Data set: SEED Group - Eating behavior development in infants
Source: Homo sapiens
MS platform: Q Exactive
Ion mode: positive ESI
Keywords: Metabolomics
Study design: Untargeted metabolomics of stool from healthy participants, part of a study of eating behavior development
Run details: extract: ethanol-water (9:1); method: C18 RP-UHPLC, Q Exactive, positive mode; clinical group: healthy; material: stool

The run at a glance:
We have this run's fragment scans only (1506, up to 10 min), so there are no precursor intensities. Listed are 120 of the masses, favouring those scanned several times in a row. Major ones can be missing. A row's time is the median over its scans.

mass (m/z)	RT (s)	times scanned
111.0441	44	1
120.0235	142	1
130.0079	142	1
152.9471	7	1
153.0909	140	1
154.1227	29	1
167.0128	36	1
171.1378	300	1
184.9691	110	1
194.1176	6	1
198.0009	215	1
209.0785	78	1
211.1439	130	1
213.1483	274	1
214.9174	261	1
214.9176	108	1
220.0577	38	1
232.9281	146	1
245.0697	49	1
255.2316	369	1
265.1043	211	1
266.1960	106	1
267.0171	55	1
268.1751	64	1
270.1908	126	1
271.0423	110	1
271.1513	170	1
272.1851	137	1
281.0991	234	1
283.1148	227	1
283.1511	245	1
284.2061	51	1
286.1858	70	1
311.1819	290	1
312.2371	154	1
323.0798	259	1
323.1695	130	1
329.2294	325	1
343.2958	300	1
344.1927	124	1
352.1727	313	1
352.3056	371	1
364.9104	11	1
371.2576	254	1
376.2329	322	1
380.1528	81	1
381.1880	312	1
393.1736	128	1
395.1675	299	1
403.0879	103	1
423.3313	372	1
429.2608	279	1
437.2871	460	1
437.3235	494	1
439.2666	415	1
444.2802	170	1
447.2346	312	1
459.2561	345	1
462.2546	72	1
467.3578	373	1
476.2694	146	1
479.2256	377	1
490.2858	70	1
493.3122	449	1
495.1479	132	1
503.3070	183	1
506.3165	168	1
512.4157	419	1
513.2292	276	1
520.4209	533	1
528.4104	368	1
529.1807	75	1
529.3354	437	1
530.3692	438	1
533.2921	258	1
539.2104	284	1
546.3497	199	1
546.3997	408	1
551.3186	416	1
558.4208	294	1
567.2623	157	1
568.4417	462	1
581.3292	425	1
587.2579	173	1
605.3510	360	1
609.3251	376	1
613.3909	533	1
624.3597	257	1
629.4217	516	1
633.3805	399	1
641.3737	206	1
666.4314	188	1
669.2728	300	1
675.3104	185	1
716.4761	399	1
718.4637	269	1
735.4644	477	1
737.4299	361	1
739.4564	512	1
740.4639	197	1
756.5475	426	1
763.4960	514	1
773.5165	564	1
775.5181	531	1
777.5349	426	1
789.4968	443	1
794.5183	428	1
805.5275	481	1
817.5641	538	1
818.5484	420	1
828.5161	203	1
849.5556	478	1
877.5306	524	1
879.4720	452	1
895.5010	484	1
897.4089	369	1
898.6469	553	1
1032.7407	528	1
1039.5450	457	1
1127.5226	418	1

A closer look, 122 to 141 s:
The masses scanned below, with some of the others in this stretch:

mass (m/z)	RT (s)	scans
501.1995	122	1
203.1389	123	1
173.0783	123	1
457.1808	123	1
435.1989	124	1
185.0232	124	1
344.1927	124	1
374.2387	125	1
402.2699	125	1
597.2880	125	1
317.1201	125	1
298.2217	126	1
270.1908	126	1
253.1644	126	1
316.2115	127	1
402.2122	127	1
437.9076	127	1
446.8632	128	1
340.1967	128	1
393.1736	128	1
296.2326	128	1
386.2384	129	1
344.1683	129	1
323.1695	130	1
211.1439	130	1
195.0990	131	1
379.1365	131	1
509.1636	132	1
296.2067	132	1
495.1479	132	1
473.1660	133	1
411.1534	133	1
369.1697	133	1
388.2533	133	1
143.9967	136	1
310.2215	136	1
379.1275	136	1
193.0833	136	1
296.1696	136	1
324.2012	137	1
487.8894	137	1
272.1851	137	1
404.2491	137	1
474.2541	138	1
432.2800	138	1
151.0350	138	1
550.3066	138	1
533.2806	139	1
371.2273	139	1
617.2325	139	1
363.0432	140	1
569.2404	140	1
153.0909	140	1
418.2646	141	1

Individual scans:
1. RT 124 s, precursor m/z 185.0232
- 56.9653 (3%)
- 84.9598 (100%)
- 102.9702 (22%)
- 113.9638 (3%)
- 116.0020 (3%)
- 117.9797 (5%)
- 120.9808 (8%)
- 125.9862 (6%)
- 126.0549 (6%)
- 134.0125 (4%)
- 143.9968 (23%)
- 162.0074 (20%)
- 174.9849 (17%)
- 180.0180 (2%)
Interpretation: Probably not a sample metabolite as such: calcium adduct ion, CaC5H9N2O3+. Estimated probability 0.93.

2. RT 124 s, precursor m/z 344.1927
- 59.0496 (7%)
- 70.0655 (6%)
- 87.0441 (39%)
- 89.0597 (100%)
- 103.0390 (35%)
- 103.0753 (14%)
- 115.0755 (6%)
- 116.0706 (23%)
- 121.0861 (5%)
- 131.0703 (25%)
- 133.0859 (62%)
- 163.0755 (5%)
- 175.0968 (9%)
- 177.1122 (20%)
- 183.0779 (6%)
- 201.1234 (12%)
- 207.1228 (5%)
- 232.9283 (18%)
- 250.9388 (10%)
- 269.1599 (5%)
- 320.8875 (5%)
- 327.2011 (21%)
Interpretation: Tentative composition C13H30NO9+. Estimated probability 0.84.
Peak formulas, by exact mass: 59.0496 C3H7O+; 87.0441 C4H7O2+; 89.0597 C4H9O2+; 103.0390 C4H7O3+; 103.0753 C5H11O2+; 115.0755 C6H11O2+; 121.0861 C5H13O3+; 131.0703 C6H11O3+; 163.0755 C10H11O2+; 175.0968 C8H15O4+; 177.1122 C8H17O4+; 207.1228 C9H19O5+; 269.1599 C11H25O7+ loss of C2H5NO2

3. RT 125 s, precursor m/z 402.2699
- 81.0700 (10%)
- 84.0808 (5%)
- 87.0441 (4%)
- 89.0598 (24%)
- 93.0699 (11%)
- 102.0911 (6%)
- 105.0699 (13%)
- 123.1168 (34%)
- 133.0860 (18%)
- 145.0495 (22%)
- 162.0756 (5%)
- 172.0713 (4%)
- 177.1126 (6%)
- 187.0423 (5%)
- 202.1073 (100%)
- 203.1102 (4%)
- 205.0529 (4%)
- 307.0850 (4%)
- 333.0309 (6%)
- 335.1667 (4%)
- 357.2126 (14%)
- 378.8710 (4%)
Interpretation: Tentative composition C17H40NO9+. Estimated probability 0.53.
Peak formulas, by exact mass: 81.0700 C6H9+; 87.0441 C4H7O2+; 89.0598 C4H9O2+; 93.0699 C7H9+; 105.0699 C8H9+; 123.1168 C9H15+; 145.0495 C6H9O4+; 162.0756 C6H12NO4+; 177.1126 C8H17O4+; 202.1073 C9H16NO4+; 357.2126 C15H33O9+ loss of C2H7N

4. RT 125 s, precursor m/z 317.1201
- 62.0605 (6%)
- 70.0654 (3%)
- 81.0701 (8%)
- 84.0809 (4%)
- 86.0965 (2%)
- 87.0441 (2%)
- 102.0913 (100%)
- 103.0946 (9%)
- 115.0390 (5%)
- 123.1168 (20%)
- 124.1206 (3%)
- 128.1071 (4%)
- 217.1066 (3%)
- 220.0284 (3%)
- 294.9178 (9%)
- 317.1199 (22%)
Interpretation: Small ions: 123.1168 C9H15+, 102.0913 C5H12NO+, 81.0701 C6H9+, 62.0605 C2H8NO+.

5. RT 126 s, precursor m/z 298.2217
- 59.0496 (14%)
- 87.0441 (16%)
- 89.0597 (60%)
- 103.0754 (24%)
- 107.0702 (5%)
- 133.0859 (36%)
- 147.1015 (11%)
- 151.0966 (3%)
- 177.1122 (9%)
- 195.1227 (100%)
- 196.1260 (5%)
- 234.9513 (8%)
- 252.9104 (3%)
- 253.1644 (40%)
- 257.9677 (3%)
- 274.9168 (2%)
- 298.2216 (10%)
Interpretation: Tentative composition C13H32NO6+. Estimated probability 0.61.
Peak formulas, by exact mass: 59.0496 C3H7O+; 87.0441 C4H7O2+; 89.0597 C4H9O2+; 103.0754 C5H11O2+; 107.0702 C4H11O3+; 147.1015 C7H15O3+; 195.1227 C8H19O5+; 253.1644 C11H25O6+ loss of C2H7N; 298.2216 C13H32NO6+ precursor

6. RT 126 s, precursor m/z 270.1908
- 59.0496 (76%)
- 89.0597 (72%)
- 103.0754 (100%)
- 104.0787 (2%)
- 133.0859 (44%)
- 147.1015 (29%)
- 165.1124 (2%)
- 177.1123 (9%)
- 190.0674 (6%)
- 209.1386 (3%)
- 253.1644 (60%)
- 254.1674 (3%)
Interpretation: [M+NH4]+ of C11H24O6: 2,5,8,11,14-Pentaoxahexadecan-16-ol, COCCOCCOCCOCCOCCO. Estimated probability 0.93. Likely class: Organooxygen compounds.
Possible structures for C11H24O6 [M+NH4]+ (probability): 2,5,8,11,14-Pentaoxahexadecan-16-ol, COCCOCCOCCOCCOCCO (93%); not listed (7%)
Peak formulas, by exact mass: 59.0496 C3H7O+; 89.0597 C4H9O2+; 103.0754 C5H11O2+ from *CCOCCOC; 147.1015 C7H15O3+ from *CCOCCOCCOC; 177.1123 C8H17O4+; 253.1644 C11H25O6+ loss of NH3

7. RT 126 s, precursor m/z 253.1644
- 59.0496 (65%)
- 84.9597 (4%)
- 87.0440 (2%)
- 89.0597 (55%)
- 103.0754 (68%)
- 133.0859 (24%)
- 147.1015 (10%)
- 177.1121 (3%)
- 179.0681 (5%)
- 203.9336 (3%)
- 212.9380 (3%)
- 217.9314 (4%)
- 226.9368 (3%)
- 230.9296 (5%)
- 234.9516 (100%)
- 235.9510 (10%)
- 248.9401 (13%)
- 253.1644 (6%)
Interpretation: Elutes with scan 6, and the two masses fit one molecule, C11H24O6, as [M+NH4]+ there and [M+H]+ here. That would make the ion C11H25O6+.
Peak formulas, by exact mass: 59.0496 C3H7O+; 89.0597 C4H9O2+; 103.0754 C5H11O2+; 147.1015 C7H15O3+; 253.1644 C11H25O6+ precursor

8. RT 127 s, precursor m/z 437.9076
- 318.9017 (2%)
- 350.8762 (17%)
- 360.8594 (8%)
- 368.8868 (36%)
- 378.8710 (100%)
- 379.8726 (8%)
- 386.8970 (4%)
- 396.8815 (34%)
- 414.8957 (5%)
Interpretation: Reads as inorganic or metal-containing ion. Estimated probability 0.80.

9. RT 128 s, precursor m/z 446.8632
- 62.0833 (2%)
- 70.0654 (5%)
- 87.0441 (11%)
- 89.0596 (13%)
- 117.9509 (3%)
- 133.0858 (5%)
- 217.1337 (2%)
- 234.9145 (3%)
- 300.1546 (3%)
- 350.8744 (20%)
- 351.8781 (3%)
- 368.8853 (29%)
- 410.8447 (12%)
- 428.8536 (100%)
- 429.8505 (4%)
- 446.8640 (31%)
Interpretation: Reads as inorganic or metal-containing ion. Estimated probability 0.80.

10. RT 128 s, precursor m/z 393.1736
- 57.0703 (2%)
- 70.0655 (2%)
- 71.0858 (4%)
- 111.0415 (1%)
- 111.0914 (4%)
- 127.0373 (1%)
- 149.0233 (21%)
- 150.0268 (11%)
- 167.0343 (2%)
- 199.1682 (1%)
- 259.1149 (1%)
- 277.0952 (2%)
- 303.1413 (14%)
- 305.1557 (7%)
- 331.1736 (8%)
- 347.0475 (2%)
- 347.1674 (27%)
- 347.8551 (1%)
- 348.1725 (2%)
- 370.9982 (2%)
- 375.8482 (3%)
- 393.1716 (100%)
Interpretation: Losses from the precursor: CH2O2 to 347.1674. Small ions: 111.0914 C6H11N2+, 71.0858 C5H11+, 70.0655 C4H8N+, 57.0703 C4H9+.

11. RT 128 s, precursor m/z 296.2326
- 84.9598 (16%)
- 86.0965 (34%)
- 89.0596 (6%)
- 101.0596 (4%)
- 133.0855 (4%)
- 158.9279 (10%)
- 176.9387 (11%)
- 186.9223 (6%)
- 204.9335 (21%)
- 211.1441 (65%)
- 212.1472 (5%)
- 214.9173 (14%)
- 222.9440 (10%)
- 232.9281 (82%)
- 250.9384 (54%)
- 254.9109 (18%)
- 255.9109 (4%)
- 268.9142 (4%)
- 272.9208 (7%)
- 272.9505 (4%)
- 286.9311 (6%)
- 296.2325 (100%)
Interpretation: Small ions: 101.0596 C5H9O2+, 89.0596 C4H9O2+, 86.0965 C5H12N+.

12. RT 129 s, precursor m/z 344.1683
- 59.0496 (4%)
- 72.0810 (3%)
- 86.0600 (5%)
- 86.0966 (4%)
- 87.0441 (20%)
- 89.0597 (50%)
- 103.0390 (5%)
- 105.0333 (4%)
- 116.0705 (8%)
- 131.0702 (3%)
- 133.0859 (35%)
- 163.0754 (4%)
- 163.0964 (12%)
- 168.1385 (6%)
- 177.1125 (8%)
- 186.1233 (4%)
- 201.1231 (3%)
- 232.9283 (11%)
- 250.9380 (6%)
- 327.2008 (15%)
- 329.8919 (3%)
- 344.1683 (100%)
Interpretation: Small ions: 168.1385 C10H18NO+, 131.0702 C6H11O3+, 116.0705 C5H10NO2+, 103.0390 C4H7O3+, 89.0597 C4H9O2+, 87.0441 C4H7O2+, 86.0966 C5H12N+, 86.0600 C4H8NO+, 72.0810 C4H10N+, 59.0496 C3H7O+.

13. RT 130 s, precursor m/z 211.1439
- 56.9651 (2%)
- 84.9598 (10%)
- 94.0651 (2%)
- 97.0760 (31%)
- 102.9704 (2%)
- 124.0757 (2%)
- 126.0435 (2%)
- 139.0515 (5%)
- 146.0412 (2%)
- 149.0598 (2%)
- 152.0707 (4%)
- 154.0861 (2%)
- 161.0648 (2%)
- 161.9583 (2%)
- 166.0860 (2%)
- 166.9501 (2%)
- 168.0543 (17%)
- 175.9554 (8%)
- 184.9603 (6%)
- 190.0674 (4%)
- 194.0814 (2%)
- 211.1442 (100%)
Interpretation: C11H19N2O2+; most likely C11H18N2O2 as [M+H]+. No structure assigned.

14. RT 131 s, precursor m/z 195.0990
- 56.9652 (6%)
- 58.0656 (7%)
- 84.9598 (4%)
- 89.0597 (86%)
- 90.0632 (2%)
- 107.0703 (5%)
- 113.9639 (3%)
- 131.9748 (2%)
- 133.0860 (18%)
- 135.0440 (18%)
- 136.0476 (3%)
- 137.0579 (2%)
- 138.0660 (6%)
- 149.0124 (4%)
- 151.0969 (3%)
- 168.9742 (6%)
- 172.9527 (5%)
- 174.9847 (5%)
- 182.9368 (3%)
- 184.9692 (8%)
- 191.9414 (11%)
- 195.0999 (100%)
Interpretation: Tentative composition C9H16NaO3+. This ion alone may not settle the call. Estimated probability 0.80.
Peak formulas, by exact mass: 89.0597 C4H9O2+; 107.0703 C4H11O3+ loss of C5H5Na; 195.0999 C9H16NaO3+ precursor

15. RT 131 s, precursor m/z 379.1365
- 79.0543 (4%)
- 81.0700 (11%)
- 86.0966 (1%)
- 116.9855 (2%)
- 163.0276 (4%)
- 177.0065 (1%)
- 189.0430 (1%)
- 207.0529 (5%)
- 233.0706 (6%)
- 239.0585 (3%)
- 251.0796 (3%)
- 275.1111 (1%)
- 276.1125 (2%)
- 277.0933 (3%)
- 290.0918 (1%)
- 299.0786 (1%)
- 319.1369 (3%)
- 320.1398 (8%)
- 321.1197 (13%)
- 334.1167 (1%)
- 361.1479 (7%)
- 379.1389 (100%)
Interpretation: Small ions: 86.0966 C5H12N+, 81.0700 C6H9+, 79.0543 C6H7+.

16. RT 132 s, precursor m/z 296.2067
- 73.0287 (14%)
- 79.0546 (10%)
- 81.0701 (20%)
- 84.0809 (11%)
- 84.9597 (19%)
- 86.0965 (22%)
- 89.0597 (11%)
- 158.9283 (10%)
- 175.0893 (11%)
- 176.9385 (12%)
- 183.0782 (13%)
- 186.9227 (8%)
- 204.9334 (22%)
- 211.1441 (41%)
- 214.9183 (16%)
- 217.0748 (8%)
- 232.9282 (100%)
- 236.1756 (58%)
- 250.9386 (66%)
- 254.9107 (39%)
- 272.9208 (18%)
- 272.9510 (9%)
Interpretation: Small ions: 89.0597 C4H9O2+, 86.0965 C5H12N+, 84.0809 C5H10N+, 81.0701 C6H9+, 79.0546 C6H7+, 73.0287 C3H5O2+.

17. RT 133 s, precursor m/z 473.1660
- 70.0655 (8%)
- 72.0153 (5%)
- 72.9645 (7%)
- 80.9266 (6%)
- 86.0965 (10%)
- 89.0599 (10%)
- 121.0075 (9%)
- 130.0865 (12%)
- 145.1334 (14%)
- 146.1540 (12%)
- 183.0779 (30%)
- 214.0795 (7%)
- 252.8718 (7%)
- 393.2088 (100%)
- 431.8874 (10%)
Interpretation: [M+Na]+ of C16H34O12S; best candidate, uncertain: O=S(=O)(O)OCCOCCOCCOCCOCCOCCOCCOCCO. This ion alone may not settle the call. Estimated probability 0.54.
Peak formulas, by exact mass: 89.0599 C4H9O2+; 393.2088 C16H34NaO9+ loss of SO3

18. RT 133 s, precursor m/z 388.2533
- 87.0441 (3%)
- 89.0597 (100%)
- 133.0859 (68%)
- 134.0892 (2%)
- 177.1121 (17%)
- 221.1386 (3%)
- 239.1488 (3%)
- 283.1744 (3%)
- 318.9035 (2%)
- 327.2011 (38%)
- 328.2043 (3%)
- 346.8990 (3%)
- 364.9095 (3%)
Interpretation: [M+NH4]+ of C16H34O9, probably Octaethylene glycol, OCCOCCOCCOCCOCCOCCOCCOCCO. Estimated probability 0.88.
Possible structures for C16H34O9 [M+NH4]+ (probability): Octaethylene glycol, OCCOCCOCCOCCOCCOCCOCCOCCO (88%); not listed (12%)
Peak formulas, by exact mass: 89.0597 C4H9O2+ from *CCOCCO; 177.1121 C8H17O4+ from *CCOCCOCCOCCO; 327.2011 C14H31O8+ from *OCCOCCOCCOCCOCCOCCOCCO

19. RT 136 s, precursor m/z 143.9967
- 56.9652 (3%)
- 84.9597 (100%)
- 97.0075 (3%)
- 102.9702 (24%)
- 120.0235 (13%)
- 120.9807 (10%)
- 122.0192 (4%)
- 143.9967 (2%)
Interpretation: Reads as inorganic or metal-containing ion. Estimated probability 0.80.

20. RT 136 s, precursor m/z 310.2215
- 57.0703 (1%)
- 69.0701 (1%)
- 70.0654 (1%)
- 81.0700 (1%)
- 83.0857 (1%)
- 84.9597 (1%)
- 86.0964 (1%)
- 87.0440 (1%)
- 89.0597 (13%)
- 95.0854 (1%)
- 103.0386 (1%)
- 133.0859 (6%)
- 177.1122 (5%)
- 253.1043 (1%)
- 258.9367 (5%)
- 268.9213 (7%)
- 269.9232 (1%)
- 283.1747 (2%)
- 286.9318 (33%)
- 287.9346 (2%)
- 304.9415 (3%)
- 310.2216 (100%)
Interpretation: Small ions: 89.0597 C4H9O2+.

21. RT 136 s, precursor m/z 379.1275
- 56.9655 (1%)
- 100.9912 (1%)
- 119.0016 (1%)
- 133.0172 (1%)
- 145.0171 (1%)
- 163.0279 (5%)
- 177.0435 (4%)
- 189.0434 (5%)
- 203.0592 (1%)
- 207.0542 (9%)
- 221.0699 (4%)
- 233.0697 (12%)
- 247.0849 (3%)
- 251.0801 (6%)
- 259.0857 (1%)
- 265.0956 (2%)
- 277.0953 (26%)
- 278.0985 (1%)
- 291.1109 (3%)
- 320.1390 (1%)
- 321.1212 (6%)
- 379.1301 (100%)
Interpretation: Reads as metal adduct ion. Estimated probability 0.53.

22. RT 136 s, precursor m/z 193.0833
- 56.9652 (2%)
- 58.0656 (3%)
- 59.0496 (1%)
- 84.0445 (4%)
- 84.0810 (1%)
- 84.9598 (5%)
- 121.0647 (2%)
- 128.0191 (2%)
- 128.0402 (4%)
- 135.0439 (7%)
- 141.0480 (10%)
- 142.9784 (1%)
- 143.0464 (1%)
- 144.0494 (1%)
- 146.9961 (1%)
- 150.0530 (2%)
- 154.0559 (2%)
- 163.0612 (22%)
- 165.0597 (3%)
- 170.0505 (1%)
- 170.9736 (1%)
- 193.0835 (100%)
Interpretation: Small ions: 121.0647 C8H9O+, 84.0445 C4H6NO+, 58.0656 C3H8N+.

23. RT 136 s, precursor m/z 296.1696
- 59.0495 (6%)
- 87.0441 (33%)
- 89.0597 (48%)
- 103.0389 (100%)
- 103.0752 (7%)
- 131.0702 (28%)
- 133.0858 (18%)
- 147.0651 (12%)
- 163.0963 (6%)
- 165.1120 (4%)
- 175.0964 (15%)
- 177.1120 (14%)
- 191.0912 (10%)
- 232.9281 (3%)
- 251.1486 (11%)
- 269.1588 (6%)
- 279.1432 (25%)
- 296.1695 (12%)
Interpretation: [M+NH4]+ of C12H22O7; best candidate, uncertain: 1,4,7,10,13,16-hexaoxacyclooctadecan-2-one, O=C1COCCOCCOCCOCCOCCO1. Estimated probability 0.66.
Possible structures for C12H22O7 [M+NH4]+ (probability): 1,4,7,10,13,16-hexaoxacyclooctadecan-2-one, O=C1COCCOCCOCCOCCOCCO1 (66%); not listed (34%)
Peak formulas, by exact mass: 59.0495 C3H7O+; 87.0441 C4H7O2+; 89.0597 C4H9O2+; 103.0389 C4H7O3+; 103.0752 C5H11O2+; 131.0702 C6H11O3+; 147.0651 C6H11O4+; 163.0963 C7H15O4+; 165.1120 C7H17O4+; 175.0964 C8H15O4+; 177.1120 C8H17O4+; 191.0912 C8H15O5+; 251.1486 C11H23O6+ loss of CH3NO; 269.1588 C11H25O7+ loss of HCN; 279.1432 C12H23O7+ loss of NH3; 296.1695 C12H26NO7+ precursor

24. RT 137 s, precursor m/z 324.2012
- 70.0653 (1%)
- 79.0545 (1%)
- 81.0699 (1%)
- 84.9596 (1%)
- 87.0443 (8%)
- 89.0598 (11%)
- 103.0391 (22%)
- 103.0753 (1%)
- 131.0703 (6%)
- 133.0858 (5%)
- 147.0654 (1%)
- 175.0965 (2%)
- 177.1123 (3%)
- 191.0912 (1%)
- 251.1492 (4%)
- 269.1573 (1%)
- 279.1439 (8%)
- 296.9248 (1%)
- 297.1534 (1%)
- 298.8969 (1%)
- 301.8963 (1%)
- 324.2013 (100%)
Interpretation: Tentatively Hexaethylene glycol, OCCOCCOCCOCCOCCOCCO or a related isomer (C12H26O7, [M+CH3CN+H]+). This ion alone may not settle the call. Estimated probability 0.51.
Peak formulas, by exact mass: 70.0653 C4H8N+; 79.0545 C6H7+; 87.0443 C4H7O2+; 89.0598 C4H9O2+; 103.0391 C4H7O3+; 131.0703 C6H11O3+; 147.0654 C6H11O4+; 175.0965 C8H15O4+; 177.1123 C8H17O4+; 191.0912 C8H15O5+; 251.1492 C11H23O6+ loss of C3H7NO; 279.1439 C12H23O7+ loss of C2H7N; 324.2013 C14H30NO7+ precursor

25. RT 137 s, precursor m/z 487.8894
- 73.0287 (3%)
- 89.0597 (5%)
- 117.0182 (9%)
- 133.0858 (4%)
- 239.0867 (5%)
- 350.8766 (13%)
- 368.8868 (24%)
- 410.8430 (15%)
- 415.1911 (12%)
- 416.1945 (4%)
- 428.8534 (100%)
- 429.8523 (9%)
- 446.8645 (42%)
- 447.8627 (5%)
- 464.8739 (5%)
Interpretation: Reads as inorganic or metal-containing ion. Estimated probability 0.80.

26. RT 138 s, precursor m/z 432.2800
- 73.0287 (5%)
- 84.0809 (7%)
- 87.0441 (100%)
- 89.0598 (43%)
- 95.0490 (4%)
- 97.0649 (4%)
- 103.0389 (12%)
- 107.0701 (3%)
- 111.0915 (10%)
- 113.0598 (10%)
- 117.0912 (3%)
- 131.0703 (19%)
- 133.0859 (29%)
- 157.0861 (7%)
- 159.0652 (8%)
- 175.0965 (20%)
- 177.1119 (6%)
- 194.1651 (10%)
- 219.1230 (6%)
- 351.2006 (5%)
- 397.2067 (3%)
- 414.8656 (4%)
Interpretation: [M+NH4]+ of C18H38O10, probably Nonaethylene glycol, OCCOCCOCCOCCOCCOCCOCCOCCOCCO. Estimated probability 0.76.
Possible structures for C18H38O10 [M+NH4]+ (probability): Nonaethylene glycol, OCCOCCOCCOCCOCCOCCOCCOCCOCCO (76%); not listed (24%)
Peak formulas, by exact mass: 73.0287 C3H5O2+; 87.0441 C4H7O2+; 89.0598 C4H9O2+ from *CCOCCO; 103.0389 C4H7O3+; 113.0598 C6H9O2+; 131.0703 C6H11O3+; 157.0861 C8H13O3+; 159.0652 C7H11O4+; 175.0965 C8H15O4+; 177.1119 C8H17O4+ from *CCOCCOCCOCCO; 219.1230 C10H19O5+; 351.2006 C16H31O8+

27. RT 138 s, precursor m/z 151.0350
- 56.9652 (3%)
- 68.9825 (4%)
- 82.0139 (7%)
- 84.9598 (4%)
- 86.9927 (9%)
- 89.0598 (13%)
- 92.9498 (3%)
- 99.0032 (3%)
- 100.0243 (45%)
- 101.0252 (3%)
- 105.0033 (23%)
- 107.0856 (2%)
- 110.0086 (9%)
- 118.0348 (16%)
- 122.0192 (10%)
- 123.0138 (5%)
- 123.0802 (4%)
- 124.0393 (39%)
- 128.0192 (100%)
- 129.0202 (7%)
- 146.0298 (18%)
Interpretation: Probably not a sample metabolite as such: magnesium adduct ion, MgC5H7N2O2+. Estimated probability 0.79.

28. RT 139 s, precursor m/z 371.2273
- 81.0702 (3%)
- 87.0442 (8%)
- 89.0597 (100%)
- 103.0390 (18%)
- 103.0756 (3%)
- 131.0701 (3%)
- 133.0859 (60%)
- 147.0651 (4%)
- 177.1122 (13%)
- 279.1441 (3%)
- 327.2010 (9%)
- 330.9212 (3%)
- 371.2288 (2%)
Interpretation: [M+H]+ of C16H34O9, probably Octaethylene glycol, OCCOCCOCCOCCOCCOCCOCCOCCO. Estimated probability 0.89.
Possible structures for C16H34O9 [M+H]+ (probability): Octaethylene glycol, OCCOCCOCCOCCOCCOCCOCCOCCO (89%); not listed (11%)
Peak formulas, by exact mass: 87.0442 C4H7O2+; 89.0597 C4H9O2+ from *CCOCCO; 103.0390 C4H7O3+; 177.1122 C8H17O4+ from *CCOCCOCCOCCO; 327.2010 C14H31O8+ loss of C2H4O; 371.2288 C16H35O9+ precursor

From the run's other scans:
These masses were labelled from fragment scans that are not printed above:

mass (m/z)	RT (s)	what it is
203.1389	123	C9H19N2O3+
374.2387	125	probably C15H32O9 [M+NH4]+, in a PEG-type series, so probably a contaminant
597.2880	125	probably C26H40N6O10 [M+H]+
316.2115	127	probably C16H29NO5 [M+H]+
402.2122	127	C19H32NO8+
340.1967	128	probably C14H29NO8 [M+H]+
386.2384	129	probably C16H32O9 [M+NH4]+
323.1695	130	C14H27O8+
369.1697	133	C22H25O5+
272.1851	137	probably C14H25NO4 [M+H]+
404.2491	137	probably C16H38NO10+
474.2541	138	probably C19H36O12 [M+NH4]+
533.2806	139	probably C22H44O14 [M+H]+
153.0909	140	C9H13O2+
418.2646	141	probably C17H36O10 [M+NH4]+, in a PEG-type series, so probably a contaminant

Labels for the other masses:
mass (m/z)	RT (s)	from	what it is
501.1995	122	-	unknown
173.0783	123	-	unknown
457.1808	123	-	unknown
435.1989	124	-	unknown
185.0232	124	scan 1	probably a calcium adduct ion
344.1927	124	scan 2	tentatively C13H30NO9+
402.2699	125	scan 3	tentatively C17H40NO9+
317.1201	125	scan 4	unknown
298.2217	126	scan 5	tentatively C13H32NO6+
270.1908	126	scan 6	2,5,8,11,14-Pentaoxahexadecan-16-ol, C11H24O6 [M+NH4]+, usually a lab contaminant
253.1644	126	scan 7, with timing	probably [M+H]+ of the molecule that gives 270.1908 (2,5,8,11,14-Pentaoxahexadecan-16-ol), usually a lab contaminant
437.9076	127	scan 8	probably an inorganic or metal-containing ion
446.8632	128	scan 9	probably an inorganic or metal-containing ion
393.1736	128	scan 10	unknown
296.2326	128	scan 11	unknown
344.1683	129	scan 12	unknown
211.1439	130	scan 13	probably C11H18N2O2 [M+H]+
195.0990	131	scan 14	tentatively C9H16NaO3+
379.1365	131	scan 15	unknown
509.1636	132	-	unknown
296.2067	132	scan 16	unknown
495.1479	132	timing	probably [M+2Na-H]+ of the molecule that gives 473.1660 (tentatively O=S(=O)(O)OCCOCCOCCOCCOCCOCCOCCOCCO), usually a lab contaminant
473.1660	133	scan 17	tentatively O=S(=O)(O)OCCOCCOCCOCCOCCOCCOCCOCCO, C16H34O12S [M+Na]+, usually a lab contaminant
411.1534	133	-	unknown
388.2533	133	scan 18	likely Octaethylene glycol, C16H34O9 [M+NH4]+, usually a lab contaminant
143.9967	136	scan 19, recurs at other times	probably an inorganic or metal-containing ion (perhaps background, or a peak's tail)
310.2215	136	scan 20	unknown
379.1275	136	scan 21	probably a metal adduct ion
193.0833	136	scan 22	unknown
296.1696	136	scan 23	tentatively 1,4,7,10,13,16-hexaoxacyclooctadecan-2-one, C12H22O7 [M+NH4]+, usually a lab contaminant
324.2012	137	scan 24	tentatively Hexaethylene glycol or an isomer, C12H26O7 [M+CH3CN+H]+, usually a lab contaminant
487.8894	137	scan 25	probably an inorganic or metal-containing ion
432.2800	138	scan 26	likely Nonaethylene glycol, C18H38O10 [M+NH4]+, usually a lab contaminant
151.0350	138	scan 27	probably a magnesium adduct ion
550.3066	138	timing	probably [M+NH4]+ of the molecule that gives 533.2806 (C22H44O14)
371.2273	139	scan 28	likely Octaethylene glycol, C16H34O9 [M+H]+, usually a lab contaminant
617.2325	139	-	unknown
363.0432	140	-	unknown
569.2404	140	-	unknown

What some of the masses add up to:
- At 126 s, 2 masses probably come from one molecule, 2,5,8,11,14-Pentaoxahexadecan-16-ol (C11H24O6), usually a lab contaminant: 270.1908 [M+NH4]+ and 253.1644 [M+H]+.
- At 133 s, 2 masses probably come from one molecule, tentatively O=S(=O)(O)OCCOCCOCCOCCOCCOCCOCCOCCO (C16H34O12S), usually a lab contaminant: 473.1660 [M+Na]+ and 495.1479 [M+2Na-H]+.
- At 139 s, 2 masses probably come from one molecule, C22H44O14: 533.2806 [M+H]+ and 550.3066 [M+NH4]+.